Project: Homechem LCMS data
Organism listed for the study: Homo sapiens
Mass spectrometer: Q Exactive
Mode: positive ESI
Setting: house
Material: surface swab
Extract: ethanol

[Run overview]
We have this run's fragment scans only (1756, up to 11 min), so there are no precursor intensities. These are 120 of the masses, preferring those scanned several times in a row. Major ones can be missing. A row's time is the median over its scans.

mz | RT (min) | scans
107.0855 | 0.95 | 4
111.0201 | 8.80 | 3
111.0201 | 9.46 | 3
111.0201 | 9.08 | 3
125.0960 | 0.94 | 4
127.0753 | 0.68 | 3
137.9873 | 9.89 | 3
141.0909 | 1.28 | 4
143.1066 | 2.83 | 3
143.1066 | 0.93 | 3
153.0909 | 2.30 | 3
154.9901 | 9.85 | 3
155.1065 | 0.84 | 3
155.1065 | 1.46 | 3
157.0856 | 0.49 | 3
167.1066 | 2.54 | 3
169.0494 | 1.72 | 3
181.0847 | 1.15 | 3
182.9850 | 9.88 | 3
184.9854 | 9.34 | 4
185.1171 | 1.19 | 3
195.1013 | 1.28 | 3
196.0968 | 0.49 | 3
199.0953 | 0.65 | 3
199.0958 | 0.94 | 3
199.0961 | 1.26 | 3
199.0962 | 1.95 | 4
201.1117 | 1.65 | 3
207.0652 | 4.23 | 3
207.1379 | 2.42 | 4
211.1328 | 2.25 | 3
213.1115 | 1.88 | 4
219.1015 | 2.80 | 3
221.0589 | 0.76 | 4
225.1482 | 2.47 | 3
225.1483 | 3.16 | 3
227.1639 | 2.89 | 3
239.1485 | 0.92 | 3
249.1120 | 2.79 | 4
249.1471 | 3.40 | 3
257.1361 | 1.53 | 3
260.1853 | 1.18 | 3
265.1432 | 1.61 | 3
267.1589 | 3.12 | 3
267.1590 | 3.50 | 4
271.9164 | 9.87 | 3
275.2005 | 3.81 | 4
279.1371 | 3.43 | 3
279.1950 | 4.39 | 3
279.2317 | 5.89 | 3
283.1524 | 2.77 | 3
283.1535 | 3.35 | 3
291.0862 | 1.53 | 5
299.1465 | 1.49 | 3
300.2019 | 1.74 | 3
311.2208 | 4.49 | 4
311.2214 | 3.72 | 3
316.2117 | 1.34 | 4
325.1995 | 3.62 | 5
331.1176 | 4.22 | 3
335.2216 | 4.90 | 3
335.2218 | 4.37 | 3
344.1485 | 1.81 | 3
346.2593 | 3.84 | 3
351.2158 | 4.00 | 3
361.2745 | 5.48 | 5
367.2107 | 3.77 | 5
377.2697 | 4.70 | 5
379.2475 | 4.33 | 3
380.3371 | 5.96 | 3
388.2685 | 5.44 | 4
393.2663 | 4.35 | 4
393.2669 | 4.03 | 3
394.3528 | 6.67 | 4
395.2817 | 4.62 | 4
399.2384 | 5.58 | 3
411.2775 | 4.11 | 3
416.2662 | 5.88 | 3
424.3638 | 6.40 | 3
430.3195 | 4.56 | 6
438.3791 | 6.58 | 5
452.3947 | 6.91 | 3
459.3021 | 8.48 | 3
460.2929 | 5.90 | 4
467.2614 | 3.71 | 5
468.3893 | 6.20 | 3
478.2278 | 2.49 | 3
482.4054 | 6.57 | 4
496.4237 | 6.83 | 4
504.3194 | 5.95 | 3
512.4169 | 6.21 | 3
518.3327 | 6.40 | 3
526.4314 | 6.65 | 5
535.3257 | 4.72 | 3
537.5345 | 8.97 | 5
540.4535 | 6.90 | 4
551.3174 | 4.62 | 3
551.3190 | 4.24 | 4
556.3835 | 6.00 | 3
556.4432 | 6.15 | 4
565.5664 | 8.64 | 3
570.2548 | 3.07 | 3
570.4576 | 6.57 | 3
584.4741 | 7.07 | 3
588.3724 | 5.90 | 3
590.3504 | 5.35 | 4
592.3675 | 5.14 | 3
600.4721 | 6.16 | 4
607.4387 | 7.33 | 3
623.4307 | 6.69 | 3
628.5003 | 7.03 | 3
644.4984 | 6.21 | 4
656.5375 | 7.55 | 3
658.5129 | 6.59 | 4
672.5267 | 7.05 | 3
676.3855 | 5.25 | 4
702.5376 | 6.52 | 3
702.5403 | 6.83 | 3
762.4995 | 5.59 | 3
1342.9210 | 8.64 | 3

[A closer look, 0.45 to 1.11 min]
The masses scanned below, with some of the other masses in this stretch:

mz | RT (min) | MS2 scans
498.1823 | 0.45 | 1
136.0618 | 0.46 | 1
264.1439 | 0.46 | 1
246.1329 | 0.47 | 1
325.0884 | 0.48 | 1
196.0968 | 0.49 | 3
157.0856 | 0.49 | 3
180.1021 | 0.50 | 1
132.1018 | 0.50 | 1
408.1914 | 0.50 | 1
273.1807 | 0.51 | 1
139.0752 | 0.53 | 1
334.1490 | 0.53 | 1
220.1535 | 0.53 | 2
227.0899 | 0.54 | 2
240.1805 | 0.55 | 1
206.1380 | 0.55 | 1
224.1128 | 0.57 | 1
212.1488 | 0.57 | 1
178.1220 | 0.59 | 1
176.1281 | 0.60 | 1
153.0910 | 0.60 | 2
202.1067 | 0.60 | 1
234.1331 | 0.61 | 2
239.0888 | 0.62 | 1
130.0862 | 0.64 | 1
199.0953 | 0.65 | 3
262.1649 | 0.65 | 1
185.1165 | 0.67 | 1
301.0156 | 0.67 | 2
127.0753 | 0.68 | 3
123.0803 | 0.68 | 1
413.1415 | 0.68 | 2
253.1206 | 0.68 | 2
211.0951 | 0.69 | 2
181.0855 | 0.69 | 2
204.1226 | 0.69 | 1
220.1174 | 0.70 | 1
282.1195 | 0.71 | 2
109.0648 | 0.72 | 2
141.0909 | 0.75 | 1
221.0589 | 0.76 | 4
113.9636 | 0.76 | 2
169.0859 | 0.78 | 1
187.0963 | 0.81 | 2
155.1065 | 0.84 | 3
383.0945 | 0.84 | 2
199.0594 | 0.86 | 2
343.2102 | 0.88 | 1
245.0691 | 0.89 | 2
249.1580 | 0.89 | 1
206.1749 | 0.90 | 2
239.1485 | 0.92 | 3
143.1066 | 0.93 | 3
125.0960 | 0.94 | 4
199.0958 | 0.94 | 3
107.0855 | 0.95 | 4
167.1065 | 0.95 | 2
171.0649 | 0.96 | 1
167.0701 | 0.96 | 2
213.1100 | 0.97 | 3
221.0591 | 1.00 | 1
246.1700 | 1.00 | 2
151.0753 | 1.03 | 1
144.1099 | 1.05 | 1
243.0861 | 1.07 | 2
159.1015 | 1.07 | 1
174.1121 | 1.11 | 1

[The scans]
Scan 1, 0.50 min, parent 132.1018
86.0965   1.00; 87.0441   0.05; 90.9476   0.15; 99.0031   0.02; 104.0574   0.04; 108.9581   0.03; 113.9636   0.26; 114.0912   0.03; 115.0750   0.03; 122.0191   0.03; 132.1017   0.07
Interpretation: Ion C6H14NO2+, likely [M+H]+ of C6H13NO2; structure open. (p = 1.00). Likely class: Carboxylic acids and derivatives.
Ranked candidates for C6H13NO2 [M+H]+:
  Leucine, CC(C)CC(N)C(=O)O 0.23
  Isoleucine, CCC(C)C(N)C(=O)O 0.05
  something else 0.72
Fragment ions:
  132.1017 precursor
  87.0441 C4H7O2+ (loss of C2H7N)
  86.0965 C5H12N+ (loss of CH2O2)

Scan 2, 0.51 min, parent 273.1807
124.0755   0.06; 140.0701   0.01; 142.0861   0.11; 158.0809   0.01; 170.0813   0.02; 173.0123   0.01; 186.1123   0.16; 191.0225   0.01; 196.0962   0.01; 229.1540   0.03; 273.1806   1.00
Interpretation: Ion formula C13H25N2O4+; adduct and structure open. (p = 0.99).
Fragment ions:
  273.1806 precursor
  229.1540 C11H21N2O3+ (loss of C2H4O)
  196.0962 C10H14NO3+
  186.1123 C9H16NO3+ (loss of C4H9NO)
  170.0813 C8H12NO3+
  158.0809 C7H12NO3+
  142.0861 C7H12NO2+
  140.0701 C7H10NO2+
  124.0755 C7H10NO+

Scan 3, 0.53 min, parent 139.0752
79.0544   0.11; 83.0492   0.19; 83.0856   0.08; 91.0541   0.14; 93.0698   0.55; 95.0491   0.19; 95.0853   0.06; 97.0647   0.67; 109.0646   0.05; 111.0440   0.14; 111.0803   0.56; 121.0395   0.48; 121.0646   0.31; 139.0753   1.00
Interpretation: Ion formula C8H11O2+; adduct and structure open. (p = 1.00).
Fragment ions:
  139.0753 precursor
  121.0646 C8H9O+ (loss of H2O)
  111.0803 C7H11O+ (loss of CO)
  111.0440 C6H7O2+ (loss of C2H4)
  109.0646 C7H9O+ (loss of CH2O)
  97.0647 C6H9O+ (loss of C2H2O)
  95.0853 C7H11+ (loss of CO2)
  95.0491 C6H7O+ (loss of C2H4O)
  93.0698 C7H9+ (loss of CH2O2)
  91.0541 C7H7+ (loss of CH4O2)
  83.0856 C6H11+ (loss of C2O2)
  83.0492 C5H7O+ (loss of C3H4O)
  79.0544 C6H7+ (loss of C2H4O2)

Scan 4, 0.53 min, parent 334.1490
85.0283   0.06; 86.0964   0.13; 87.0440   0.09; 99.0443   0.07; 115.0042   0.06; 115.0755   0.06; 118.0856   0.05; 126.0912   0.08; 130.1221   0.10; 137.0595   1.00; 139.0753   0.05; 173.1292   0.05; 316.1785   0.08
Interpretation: Ion formula C14H24NO8+; adduct and structure open. (p = 0.98).
Fragment ions:
  139.0753 C8H11O2+
  137.0595 C8H9O2+
  115.0755 C6H11O2+
  99.0443 C5H7O2+
  87.0440 C4H7O2+
  85.0283 C4H5O2+

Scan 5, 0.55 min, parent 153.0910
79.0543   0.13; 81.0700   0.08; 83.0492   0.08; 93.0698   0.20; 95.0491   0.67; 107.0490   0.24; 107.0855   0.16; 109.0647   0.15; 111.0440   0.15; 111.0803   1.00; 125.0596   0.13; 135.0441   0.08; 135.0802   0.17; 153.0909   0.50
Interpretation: Ion formula C9H13O2+; adduct and structure open. (p = 1.00).
Fragment ions:
  153.0909 precursor
  125.0596 C7H9O2+ (loss of C2H4)
  111.0803 C7H11O+ (loss of C2H2O)
  111.0440 C6H7O2+ (loss of C3H6)
  109.0647 C7H9O+ (loss of C2H4O)
  107.0855 C8H11+ (loss of CH2O2)
  107.0490 C7H7O+ (loss of C2H6O)
  95.0491 C6H7O+ (loss of C3H6O)
  93.0698 C7H9+ (loss of C2H4O2)
  83.0492 C5H7O+ (loss of C4H6O)
  81.0700 C6H9+ (loss of C3H4O2)
  79.0543 C6H7+ (loss of C3H6O2)

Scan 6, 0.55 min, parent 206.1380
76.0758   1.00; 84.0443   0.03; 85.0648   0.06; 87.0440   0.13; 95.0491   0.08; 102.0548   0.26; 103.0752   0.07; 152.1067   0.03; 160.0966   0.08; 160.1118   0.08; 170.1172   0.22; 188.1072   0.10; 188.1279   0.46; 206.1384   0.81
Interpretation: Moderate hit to Dexpanthenol, CC(C)(CO)C(O)C(=O)NCCCO; C9H19NO4 as [M+H]+. The formula is firmer than the structure. Class: Fatty Acyls.
Fragment ions:
  206.1384 precursor
  188.1279 C9H18NO3+ (loss of H2O)
  170.1172 C9H16NO2+ (loss of 2 H2O)
  152.1067 C9H14NO+ (loss of 3 H2O)
  103.0752 C5H11O2+
  102.0548 C4H8NO2+
  95.0491 C6H7O+
  85.0648 C5H9O+
  84.0443 C4H6NO+
  76.0758 C3H10NO+

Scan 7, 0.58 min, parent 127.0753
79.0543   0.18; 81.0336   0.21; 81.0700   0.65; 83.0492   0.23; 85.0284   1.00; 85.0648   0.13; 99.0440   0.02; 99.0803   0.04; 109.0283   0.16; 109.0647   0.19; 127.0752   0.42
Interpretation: Ion formula C7H11O2+; adduct and structure open. (p = 1.00).
Fragment ions:
  127.0752 precursor
  109.0647 C7H9O+ (loss of H2O)
  99.0803 C6H11O+ (loss of CO)
  85.0648 C5H9O+ (loss of C2H2O)
  85.0284 C4H5O2+ (loss of C3H6)
  83.0492 C5H7O+ (loss of C2H4O)
  81.0700 C6H9+ (loss of CH2O2)
  81.0336 C5H5O+ (loss of C2H6O)
  79.0543 C6H7+ (loss of CH4O2)

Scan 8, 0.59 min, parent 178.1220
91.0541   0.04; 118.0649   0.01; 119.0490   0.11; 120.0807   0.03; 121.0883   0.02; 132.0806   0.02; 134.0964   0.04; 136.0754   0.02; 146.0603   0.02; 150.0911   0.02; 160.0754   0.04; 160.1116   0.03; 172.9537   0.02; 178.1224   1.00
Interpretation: Ion formula C11H16NO+; adduct and structure open. This scan alone may not settle the call. (p = 0.92).
Fragment ions:
  178.1224 precursor
  160.1116 C11H14N+ (loss of H2O)
  150.0911 C9H12NO+ (loss of C2H4)
  136.0754 C8H10NO+ (loss of C3H6)
  134.0964 C9H12N+ (loss of C2H4O)
  132.0806 C9H10N+ (loss of C2H6O)
  120.0807 C8H10N+ (loss of C3H6O)
  119.0490 C8H7O+ (loss of C3H9N)
  118.0649 C8H8N+ (loss of C3H8O)
  91.0541 C7H7+ (loss of C4H9NO)

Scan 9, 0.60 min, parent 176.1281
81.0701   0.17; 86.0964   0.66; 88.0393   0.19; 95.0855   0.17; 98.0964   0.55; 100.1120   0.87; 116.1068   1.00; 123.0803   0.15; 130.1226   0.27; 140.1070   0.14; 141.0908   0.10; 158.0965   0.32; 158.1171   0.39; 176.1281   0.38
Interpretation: Ion C8H18NO3+, likely [M+H]+ of C8H17NO3; structure open. (p = 0.95).
Fragment ions:
  176.1281 precursor
  158.1171 C8H16NO2+ (loss of H2O)
  141.0908 C8H13O2+ (loss of H2O + NH3)
  140.1070 C8H14NO+ (loss of 2 H2O)
  130.1226 C7H16NO+ (loss of CH2O2)
  123.0803 C8H11O+ (loss of 2 H2O + NH3)
  116.1068 C6H14NO+ (loss of C2H4O2)
  100.1120 C6H14N+ (loss of C2H4O3)
  98.0964 C6H12N+ (loss of C2H6O3)
  95.0855 C7H11+
  88.0393 C3H6NO2+ (loss of C5H12O)
  86.0964 C5H12N+ (loss of C3H6O3)
  81.0701 C6H9+

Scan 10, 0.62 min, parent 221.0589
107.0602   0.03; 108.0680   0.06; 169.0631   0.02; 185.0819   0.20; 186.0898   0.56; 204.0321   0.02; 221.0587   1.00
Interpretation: Ion formula C10H10ClN4+; adduct and structure open. (p = 1.00).
Fragment ions:
  221.0587 precursor
  204.0321 C10H7ClN3+ (loss of NH3)
  186.0898 C10H10N4+•
  185.0819 C10H9N4+ (loss of HCl)
  107.0602 C6H7N2+

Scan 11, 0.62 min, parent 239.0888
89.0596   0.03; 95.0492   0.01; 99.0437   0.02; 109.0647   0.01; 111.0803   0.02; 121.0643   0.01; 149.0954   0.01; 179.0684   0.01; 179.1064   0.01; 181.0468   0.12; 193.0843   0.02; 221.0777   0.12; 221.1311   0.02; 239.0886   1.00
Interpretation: Ion C10H16NaO5+, likely [M+Na]+ of C10H16O5; structure open. (p = 0.94).
Fragment ions:
  239.0886 precursor
  221.0777 C10H14NaO4+ (loss of H2O)
  193.0843 C9H14NaO3+ (loss of CH2O2)
  181.0468 C7H10NaO4+ (loss of C3H6O)
  179.0684 C8H12NaO3+ (loss of C2H4O2)
  121.0643 C8H9O+
  111.0803 C7H11O+
  109.0647 C7H9O+
  99.0437 C5H7O2+
  95.0492 C6H7O+
  89.0596 C4H9O2+

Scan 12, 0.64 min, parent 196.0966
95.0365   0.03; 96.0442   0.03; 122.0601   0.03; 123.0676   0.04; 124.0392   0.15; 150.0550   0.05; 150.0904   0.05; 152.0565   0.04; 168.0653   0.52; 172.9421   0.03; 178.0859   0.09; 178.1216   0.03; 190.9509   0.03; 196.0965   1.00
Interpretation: Ion C10H14NO3+, likely [M]+ of C10H14NO3; structure open. (p = 0.78).
Ranked candidates for C10H14NO3 [M]+:
  CCOC(=O)c1ccc[n+](CCO)c1 (in silico) 0.17
  CCOC(=O)c1cc[n+](CCO)cc1 (in silico) 0.04
  something else 0.79
Fragment ions:
  196.0965 precursor
  178.0859 C10H12NO2+ (loss of H2O)
  168.0653 C8H10NO3+ (loss of C2H4)
  150.0904 C9H12NO+ (loss of CH2O2)
  150.0550 C8H8NO2+ (loss of C2H6O)
  124.0392 C6H6NO2+ (loss of C4H8O)
  122.0601 C7H8NO+ (loss of C3H6O2)
  96.0442 C5H6NO+

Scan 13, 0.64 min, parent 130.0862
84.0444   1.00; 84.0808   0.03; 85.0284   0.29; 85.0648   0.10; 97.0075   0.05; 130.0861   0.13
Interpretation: Ion formula C6H12NO2+; adduct and structure open. (p = 1.00).
Fragment ions:
  130.0861 precursor
  85.0648 C5H9O+ (loss of CH3NO)
  85.0284 C4H5O2+ (loss of C2H7N)
  84.0444 C4H6NO+ (loss of C2H6O)

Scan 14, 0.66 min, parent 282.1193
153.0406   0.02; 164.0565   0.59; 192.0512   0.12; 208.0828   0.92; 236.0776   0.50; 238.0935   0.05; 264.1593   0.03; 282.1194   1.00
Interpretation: Ion C11H16N5O4+, likely [M+H]+ of C11H15N5O4; structure open. (p = 0.95). Likely class: Imidazopyrimidines.
Fragment ions:
  282.1194 precursor
  238.0935 C9H12N5O3+ (loss of C2H4O)
  236.0776 C9H10N5O3+ (loss of C2H6O)
  208.0828 C8H10N5O2+ (loss of C3H6O2)
  192.0512 C7H6N5O2+ (loss of C4H10O2)
  164.0565 C6H6N5O+

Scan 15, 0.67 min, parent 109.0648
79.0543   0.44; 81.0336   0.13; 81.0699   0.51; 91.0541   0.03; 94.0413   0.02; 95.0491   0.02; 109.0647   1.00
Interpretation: Ion formula C7H9O+; adduct and structure open. (p = 1.00).
Fragment ions:
  109.0647 precursor
  95.0491 C6H7O+ (loss of CH2)
  91.0541 C7H7+ (loss of H2O)
  81.0699 C6H9+ (loss of CO)
  81.0336 C5H5O+ (loss of C2H4)
  79.0543 C6H7+ (loss of CH2O)

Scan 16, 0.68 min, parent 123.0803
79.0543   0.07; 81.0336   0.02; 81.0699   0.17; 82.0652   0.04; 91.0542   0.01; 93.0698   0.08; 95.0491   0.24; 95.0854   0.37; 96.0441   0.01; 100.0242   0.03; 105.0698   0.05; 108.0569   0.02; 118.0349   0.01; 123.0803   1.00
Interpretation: Ion formula C8H11O+; adduct and structure open. (p = 1.00).
Ranked candidates for C8H10O [M+H]+:
  2-Methylbenzyl alcohol, Cc1ccccc1CO 0.10
  something else 0.90
Fragment ions:
  123.0803 precursor
  105.0698 C8H9+ (loss of H2O)
  95.0854 C7H11+ (loss of CO)
  95.0491 C6H7O+ (loss of C2H4)
  93.0698 C7H9+ (loss of CH2O)
  81.0699 C6H9+ (loss of C2H2O)
  81.0336 C5H5O+ (loss of C3H6)
  79.0543 C6H7+ (loss of C2H4O)

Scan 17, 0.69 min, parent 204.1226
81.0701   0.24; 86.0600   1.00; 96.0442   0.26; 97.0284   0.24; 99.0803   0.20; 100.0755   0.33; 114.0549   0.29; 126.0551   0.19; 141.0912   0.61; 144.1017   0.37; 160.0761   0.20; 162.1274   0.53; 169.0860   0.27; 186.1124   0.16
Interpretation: Ion formula C9H18NO4+; adduct and structure open. (p = 0.99).
Fragment ions:
  186.1124 C9H16NO3+ (loss of H2O)
  169.0860 C9H13O3+ (loss of H2O + NH3)
  144.1017 C7H14NO2+ (loss of C2H4O2)
  141.0912 C8H13O2+ (loss of CH5NO2)
  126.0551 C6H8NO2+
  114.0549 C5H8NO2+ (loss of C4H10O2)
  100.0755 C5H10NO+
  99.0803 C6H11O+
  97.0284 C5H5O2+
  96.0442 C5H6NO+
  86.0600 C4H8NO+
  81.0701 C6H9+

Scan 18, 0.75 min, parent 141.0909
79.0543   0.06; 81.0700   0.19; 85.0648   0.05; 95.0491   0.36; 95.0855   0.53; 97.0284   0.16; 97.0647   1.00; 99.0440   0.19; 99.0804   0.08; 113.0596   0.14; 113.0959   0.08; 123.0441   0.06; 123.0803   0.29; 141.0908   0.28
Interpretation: Ion formula C8H13O2+; adduct and structure open. (p = 1.00).
Fragment ions:
  141.0908 precursor
  123.0803 C8H11O+ (loss of H2O)
  113.0959 C7H13O+ (loss of CO)
  113.0596 C6H9O2+ (loss of C2H4)
  99.0804 C6H11O+ (loss of C2H2O)
  99.0440 C5H7O2+ (loss of C3H6)
  97.0647 C6H9O+ (loss of C2H4O)
  97.0284 C5H5O2+ (loss of C3H8)
  95.0855 C7H11+ (loss of CH2O2)
  95.0491 C6H7O+ (loss of C2H6O)
  85.0648 C5H9O+ (loss of C3H4O)
  81.0700 C6H9+ (loss of C2H4O2)
  79.0543 C6H7+ (loss of C2H6O2)

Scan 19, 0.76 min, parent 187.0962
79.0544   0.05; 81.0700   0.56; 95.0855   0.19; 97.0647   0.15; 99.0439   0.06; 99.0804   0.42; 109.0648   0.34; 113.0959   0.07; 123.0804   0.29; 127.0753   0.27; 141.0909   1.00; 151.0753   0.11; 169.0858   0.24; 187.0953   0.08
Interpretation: Ion C9H15O4+, likely [M+H]+ of C9H14O4; structure open. (p = 0.96).
Fragment ions:
  187.0953 precursor
  169.0858 C9H13O3+ (loss of H2O)
  151.0753 C9H11O2+ (loss of 2 H2O)
  141.0909 C8H13O2+ (loss of CH2O2)
  127.0753 C7H11O2+ (loss of C2H4O2)
  123.0804 C8H11O+ (loss of CH2O2 + H2O)
  113.0959 C7H13O+ (loss of C2H2O3)
  109.0648 C7H9O+ (loss of C2H6O3)
  99.0804 C6H11O+ (loss of C3H4O3)
  99.0439 C5H7O2+ (loss of C4H8O2)
  97.0647 C6H9O+ (loss of C3H6O3)
  95.0855 C7H11+ (loss of C2H4O4)
  81.0700 C6H9+
  79.0544 C6H7+

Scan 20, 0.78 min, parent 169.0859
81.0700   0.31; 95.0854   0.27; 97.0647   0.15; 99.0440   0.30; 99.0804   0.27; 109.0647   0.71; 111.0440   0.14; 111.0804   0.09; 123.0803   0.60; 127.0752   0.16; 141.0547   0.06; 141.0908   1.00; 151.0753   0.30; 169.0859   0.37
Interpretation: Appears at about the same time as scan 19, and together they fit one molecule, C9H14O4, as [M+H]+ there and [M+H-H2O]+ here. So this ion is probably C9H13O3+.
Fragment ions:
  169.0859 precursor
  151.0753 C9H11O2+ (loss of H2O)
  141.0908 C8H13O2+ (loss of CO)
  141.0547 C7H9O3+ (loss of C2H4)
  127.0752 C7H11O2+ (loss of C2H2O)
  123.0803 C8H11O+ (loss of CH2O2)
  111.0804 C7H11O+ (loss of C2H2O2)
  111.0440 C6H7O2+ (loss of C3H6O)
  109.0647 C7H9O+ (loss of C2H4O2)
  99.0804 C6H11O+ (loss of C3H2O2)
  99.0440 C5H7O2+ (loss of C4H6O)
  97.0647 C6H9O+ (loss of C3H4O2)
  95.0854 C7H11+ (loss of C2H2O3)
  81.0700 C6H9+ (loss of C3H4O3)

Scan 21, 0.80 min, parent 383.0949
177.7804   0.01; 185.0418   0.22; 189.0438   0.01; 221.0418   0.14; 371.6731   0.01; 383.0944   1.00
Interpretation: Ion C15H20NaO10+, likely [M+Na]+ of C15H20O10; structure open. (p = 0.99).
Ranked candidates for C15H20O10 [M+Na]+:
  Glucosyringic acid, COc1cc(C(=O)O)cc(OC)c1OC1OC(CO)C(O)C(O)C1O 0.14
  Benzoic acid + 1O, 2MeO, O-Hex, COc1cc(C(=O)OC2OC(CO)C(O)C(O)C2O)cc(OC)c1O 0.08
  COc1cc(C(=O)OC2OC(CO)C(O)C(O)C2O)cc(O)c1OC 0.03
  something else 0.75
Fragment ions:
  383.0944 precursor
  221.0418 C9H10NaO5+
  185.0418 C6H10NaO5+

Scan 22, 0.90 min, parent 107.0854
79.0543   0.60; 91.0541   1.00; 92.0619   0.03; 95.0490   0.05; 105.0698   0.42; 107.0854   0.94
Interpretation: Ion formula C8H11+; adduct and structure open. (p = 1.00).
Ranked candidates for C8H12O [M+H-H2O]+:
  2,5-dimethylcyclohexa-2,4-dien-1-ol, CC1=CC=C(C)C(O)C1 0.07
  1,5-dimethylcyclohexa-2,4-dien-1-ol, CC1=CC=CC(C)(O)C1 0.06
  1,4-dimethylcyclohexa-2,4-dien-1-ol, CC1=CCC(C)(O)C=C1 0.05
  something else 0.82
Fragment ions:
  107.0854 precursor
  91.0541 C7H7+ (loss of CH4)
  79.0543 C6H7+ (loss of C2H4)

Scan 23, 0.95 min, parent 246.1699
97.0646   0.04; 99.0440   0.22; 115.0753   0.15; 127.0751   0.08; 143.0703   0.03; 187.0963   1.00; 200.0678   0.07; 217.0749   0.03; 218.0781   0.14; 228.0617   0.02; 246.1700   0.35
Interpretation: Tentative composition C12H24NO4+. (p = 0.90). Likely class: Organonitrogen compounds.
Fragment ions:
  246.1700 precursor
  187.0963 C9H15O4+ (loss of C3H9N)
  127.0751 C7H11O2+
  115.0753 C6H11O2+
  99.0440 C5H7O2+

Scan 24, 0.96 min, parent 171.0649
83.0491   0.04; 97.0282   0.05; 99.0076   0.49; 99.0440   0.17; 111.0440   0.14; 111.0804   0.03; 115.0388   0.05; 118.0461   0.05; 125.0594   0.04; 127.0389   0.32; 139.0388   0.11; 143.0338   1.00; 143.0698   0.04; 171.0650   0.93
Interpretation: Ion formula C8H11O4+; adduct and structure open. (p = 0.99).
Fragment ions:
  171.0650 precursor
  143.0338 C6H7O4+ (loss of C2H4)
  139.0388 C7H7O3+ (loss of CH4O)
  127.0389 C6H7O3+ (loss of C2H4O)
  125.0594 C7H9O2+ (loss of CH2O2)
  115.0388 C5H7O3+ (loss of C3H4O)
  111.0440 C6H7O2+ (loss of C2H4O2)
  99.0440 C5H7O2+ (loss of C3H4O2)
  99.0076 C4H3O3+ (loss of C4H8O)
  97.0282 C5H5O2+ (loss of C3H6O2)
  83.0491 C5H7O+ (loss of C3H4O3)

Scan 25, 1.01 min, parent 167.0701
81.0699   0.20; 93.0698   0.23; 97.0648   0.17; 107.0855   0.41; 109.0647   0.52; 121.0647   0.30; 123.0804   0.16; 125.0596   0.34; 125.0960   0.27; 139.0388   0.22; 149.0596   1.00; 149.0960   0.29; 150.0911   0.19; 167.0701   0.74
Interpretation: Ion formula C9H11O3+; adduct and structure open. (p = 1.00).
Fragment ions:
  167.0701 precursor
  149.0596 C9H9O2+ (loss of H2O)
  139.0388 C7H7O3+ (loss of C2H4)
  125.0596 C7H9O2+ (loss of C2H2O)
  123.0804 C8H11O+ (loss of CO2)
  121.0647 C8H9O+ (loss of CH2O2)
  109.0647 C7H9O+ (loss of C2H2O2)
  97.0648 C6H9O+ (loss of C3H2O2)
  93.0698 C7H9+ (loss of C2H2O3)
  81.0699 C6H9+ (loss of C3H2O3)

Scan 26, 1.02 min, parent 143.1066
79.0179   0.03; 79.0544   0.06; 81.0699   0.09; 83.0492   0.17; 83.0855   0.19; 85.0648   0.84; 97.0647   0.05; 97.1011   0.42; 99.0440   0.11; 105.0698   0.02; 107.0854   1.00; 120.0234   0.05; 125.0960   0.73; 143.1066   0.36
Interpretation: Ion formula C8H15O2+; adduct and structure open. (p = 1.00).
Fragment ions:
  143.1066 precursor
  107.0854 C8H11+ (loss of 2 H2O)
  99.0440 C5H7O2+ (loss of C3H8)
  97.1011 C7H13+ (loss of CH2O2)
  97.0647 C6H9O+ (loss of C2H6O)
  85.0648 C5H9O+ (loss of C3H6O)
  83.0855 C6H11+ (loss of C2H4O2)
  83.0492 C5H7O+ (loss of C3H8O)
  81.0699 C6H9+ (loss of C2H6O2)
  79.0544 C6H7+

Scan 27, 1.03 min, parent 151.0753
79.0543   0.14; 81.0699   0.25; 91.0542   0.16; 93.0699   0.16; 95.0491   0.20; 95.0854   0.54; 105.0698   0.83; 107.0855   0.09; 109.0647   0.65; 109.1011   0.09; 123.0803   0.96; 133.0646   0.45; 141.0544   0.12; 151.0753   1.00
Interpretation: Ion formula C9H11O2+; adduct and structure open. (p = 1.00).
Fragment ions:
  151.0753 precursor
  133.0646 C9H9O+ (loss of H2O)
  123.0803 C8H11O+ (loss of CO)
  109.0647 C7H9O+ (loss of C2H2O)
  107.0855 C8H11+ (loss of CO2)
  105.0698 C8H9+ (loss of CH2O2)
  95.0854 C7H11+ (loss of C2O2)
  95.0491 C6H7O+ (loss of C3H4O)
  93.0699 C7H9+ (loss of C2H2O2)
  91.0542 C7H7+ (loss of C2H4O2)
  81.0699 C6H9+ (loss of C3H2O2)
  79.0543 C6H7+ (loss of C3H4O2)

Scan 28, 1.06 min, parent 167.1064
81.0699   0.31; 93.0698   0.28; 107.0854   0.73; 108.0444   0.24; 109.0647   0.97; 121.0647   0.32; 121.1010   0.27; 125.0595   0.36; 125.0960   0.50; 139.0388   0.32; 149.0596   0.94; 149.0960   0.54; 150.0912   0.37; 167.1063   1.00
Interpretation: Ion formula C10H15O2+; adduct and structure open. (p = 1.00).
Fragment ions:
  167.1063 precursor
  149.0960 C10H13O+ (loss of H2O)
  125.0595 C7H9O2+ (loss of C3H6)
  121.0647 C8H9O+ (loss of C2H6O)
  109.0647 C7H9O+ (loss of C3H6O)
  107.0854 C8H11+ (loss of C2H4O2)
  93.0698 C7H9+ (loss of C3H6O2)
  81.0699 C6H9+ (loss of C4H6O2)

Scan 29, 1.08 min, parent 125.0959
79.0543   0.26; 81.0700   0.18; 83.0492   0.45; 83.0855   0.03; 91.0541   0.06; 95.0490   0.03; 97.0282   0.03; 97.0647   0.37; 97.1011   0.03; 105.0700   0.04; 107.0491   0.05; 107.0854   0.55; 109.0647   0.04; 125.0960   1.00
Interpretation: Ion formula C8H13O+; adduct and structure open. (p = 1.00). Likely class: Organooxygen compounds.
Fragment ions:
  109.0647 C7H9O+ (loss of CH4)
  107.0854 C8H11+ (loss of H2O)
  97.1011 C7H13+ (loss of CO)
  97.0647 C6H9O+ (loss of C2H4)
  95.0490 C6H7O+ (loss of C2H6)
  91.0541 C7H7+
  83.0855 C6H11+ (loss of C2H2O)
  83.0492 C5H7O+ (loss of C3H6)
  81.0700 C6H9+ (loss of C2H4O)
  79.0543 C6H7+ (loss of C2H6O)

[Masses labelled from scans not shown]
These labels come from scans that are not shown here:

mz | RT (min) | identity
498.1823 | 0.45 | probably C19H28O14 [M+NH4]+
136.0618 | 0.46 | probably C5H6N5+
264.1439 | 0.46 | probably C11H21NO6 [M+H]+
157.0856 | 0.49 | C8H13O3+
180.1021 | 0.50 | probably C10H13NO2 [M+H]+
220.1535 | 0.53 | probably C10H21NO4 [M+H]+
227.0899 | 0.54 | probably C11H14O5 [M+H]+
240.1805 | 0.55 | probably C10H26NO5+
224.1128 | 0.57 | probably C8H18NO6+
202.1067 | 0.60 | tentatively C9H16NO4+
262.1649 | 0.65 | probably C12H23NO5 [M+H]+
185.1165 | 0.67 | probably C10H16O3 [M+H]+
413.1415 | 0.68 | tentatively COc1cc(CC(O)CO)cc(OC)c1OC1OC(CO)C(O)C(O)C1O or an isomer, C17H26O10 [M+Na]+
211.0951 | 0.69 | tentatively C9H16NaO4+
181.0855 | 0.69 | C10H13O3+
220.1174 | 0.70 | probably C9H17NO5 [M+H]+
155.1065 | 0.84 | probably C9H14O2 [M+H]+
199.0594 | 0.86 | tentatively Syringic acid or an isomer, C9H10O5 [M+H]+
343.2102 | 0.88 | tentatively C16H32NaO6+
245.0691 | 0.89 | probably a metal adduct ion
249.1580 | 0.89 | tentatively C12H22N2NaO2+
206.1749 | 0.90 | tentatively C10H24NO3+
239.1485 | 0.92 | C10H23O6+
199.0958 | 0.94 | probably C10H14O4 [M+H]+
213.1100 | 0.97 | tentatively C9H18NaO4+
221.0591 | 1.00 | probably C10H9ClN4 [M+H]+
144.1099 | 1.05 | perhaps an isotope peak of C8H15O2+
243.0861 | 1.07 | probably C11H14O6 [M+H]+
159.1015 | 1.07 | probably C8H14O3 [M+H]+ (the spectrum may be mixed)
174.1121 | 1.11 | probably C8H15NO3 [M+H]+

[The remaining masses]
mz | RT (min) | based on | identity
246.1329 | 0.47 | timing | probably [M+H-H2O]+ of the molecule that gives 264.1439 (C11H21NO6)
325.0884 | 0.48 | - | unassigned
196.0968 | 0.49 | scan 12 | probably C10H14NO3 [M]+
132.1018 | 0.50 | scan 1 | probably C6H13NO2 [M+H]+
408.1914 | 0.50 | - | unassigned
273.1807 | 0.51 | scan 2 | C13H25N2O4+
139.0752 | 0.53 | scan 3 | C8H11O2+
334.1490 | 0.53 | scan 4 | C14H24NO8+
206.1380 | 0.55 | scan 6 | tentatively Dexpanthenol or an isomer, C9H19NO4 [M+H]+
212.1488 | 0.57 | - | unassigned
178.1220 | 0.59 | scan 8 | probably C11H16NO+
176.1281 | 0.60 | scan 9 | probably C8H17NO3 [M+H]+
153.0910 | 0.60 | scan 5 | C9H13O2+
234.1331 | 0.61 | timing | probably [M+NH4]+ of the molecule that gives 239.0888 (C10H16O5)
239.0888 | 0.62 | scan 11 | probably C10H16O5 [M+Na]+
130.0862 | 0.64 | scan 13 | C6H12NO2+
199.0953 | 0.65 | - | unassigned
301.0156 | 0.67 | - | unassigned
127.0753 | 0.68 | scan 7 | C7H11O2+
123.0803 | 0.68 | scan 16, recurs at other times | C8H11O+ (perhaps background, or a peak's tail)
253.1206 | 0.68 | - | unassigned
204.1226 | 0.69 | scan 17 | C9H18NO4+
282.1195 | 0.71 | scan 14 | probably C11H15N5O4 [M+H]+
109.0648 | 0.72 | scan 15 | C7H9O+
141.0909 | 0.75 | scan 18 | C8H13O2+
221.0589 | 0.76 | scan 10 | C10H10ClN4+
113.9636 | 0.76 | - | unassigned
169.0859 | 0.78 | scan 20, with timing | probably [M+H-H2O]+ of the molecule that gives 187.0963 (C9H14O4)
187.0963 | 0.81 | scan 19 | probably C9H14O4 [M+H]+
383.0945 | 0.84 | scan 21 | probably C15H20O10 [M+Na]+
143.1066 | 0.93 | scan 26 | C8H15O2+
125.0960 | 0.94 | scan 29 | C8H13O+
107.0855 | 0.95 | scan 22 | C8H11+
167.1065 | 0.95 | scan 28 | C10H15O2+
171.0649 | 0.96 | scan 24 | C8H11O4+
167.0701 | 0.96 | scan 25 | C9H11O3+
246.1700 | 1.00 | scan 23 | tentatively C12H24NO4+
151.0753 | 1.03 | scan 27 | C9H11O2+

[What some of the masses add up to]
- At 0.46 min, 2 masses probably come from one molecule, C11H21NO6: 264.1439 [M+H]+ and 246.1329 [M+H-H2O]+.
- At 0.62 min, 2 masses probably come from one molecule, C10H16O5: 239.0888 [M+Na]+ and 234.1331 [M+NH4]+.
- At 0.81 min, 2 masses probably come from one molecule, C9H14O4: 187.0963 [M+H]+ and 169.0859 [M+H-H2O]+.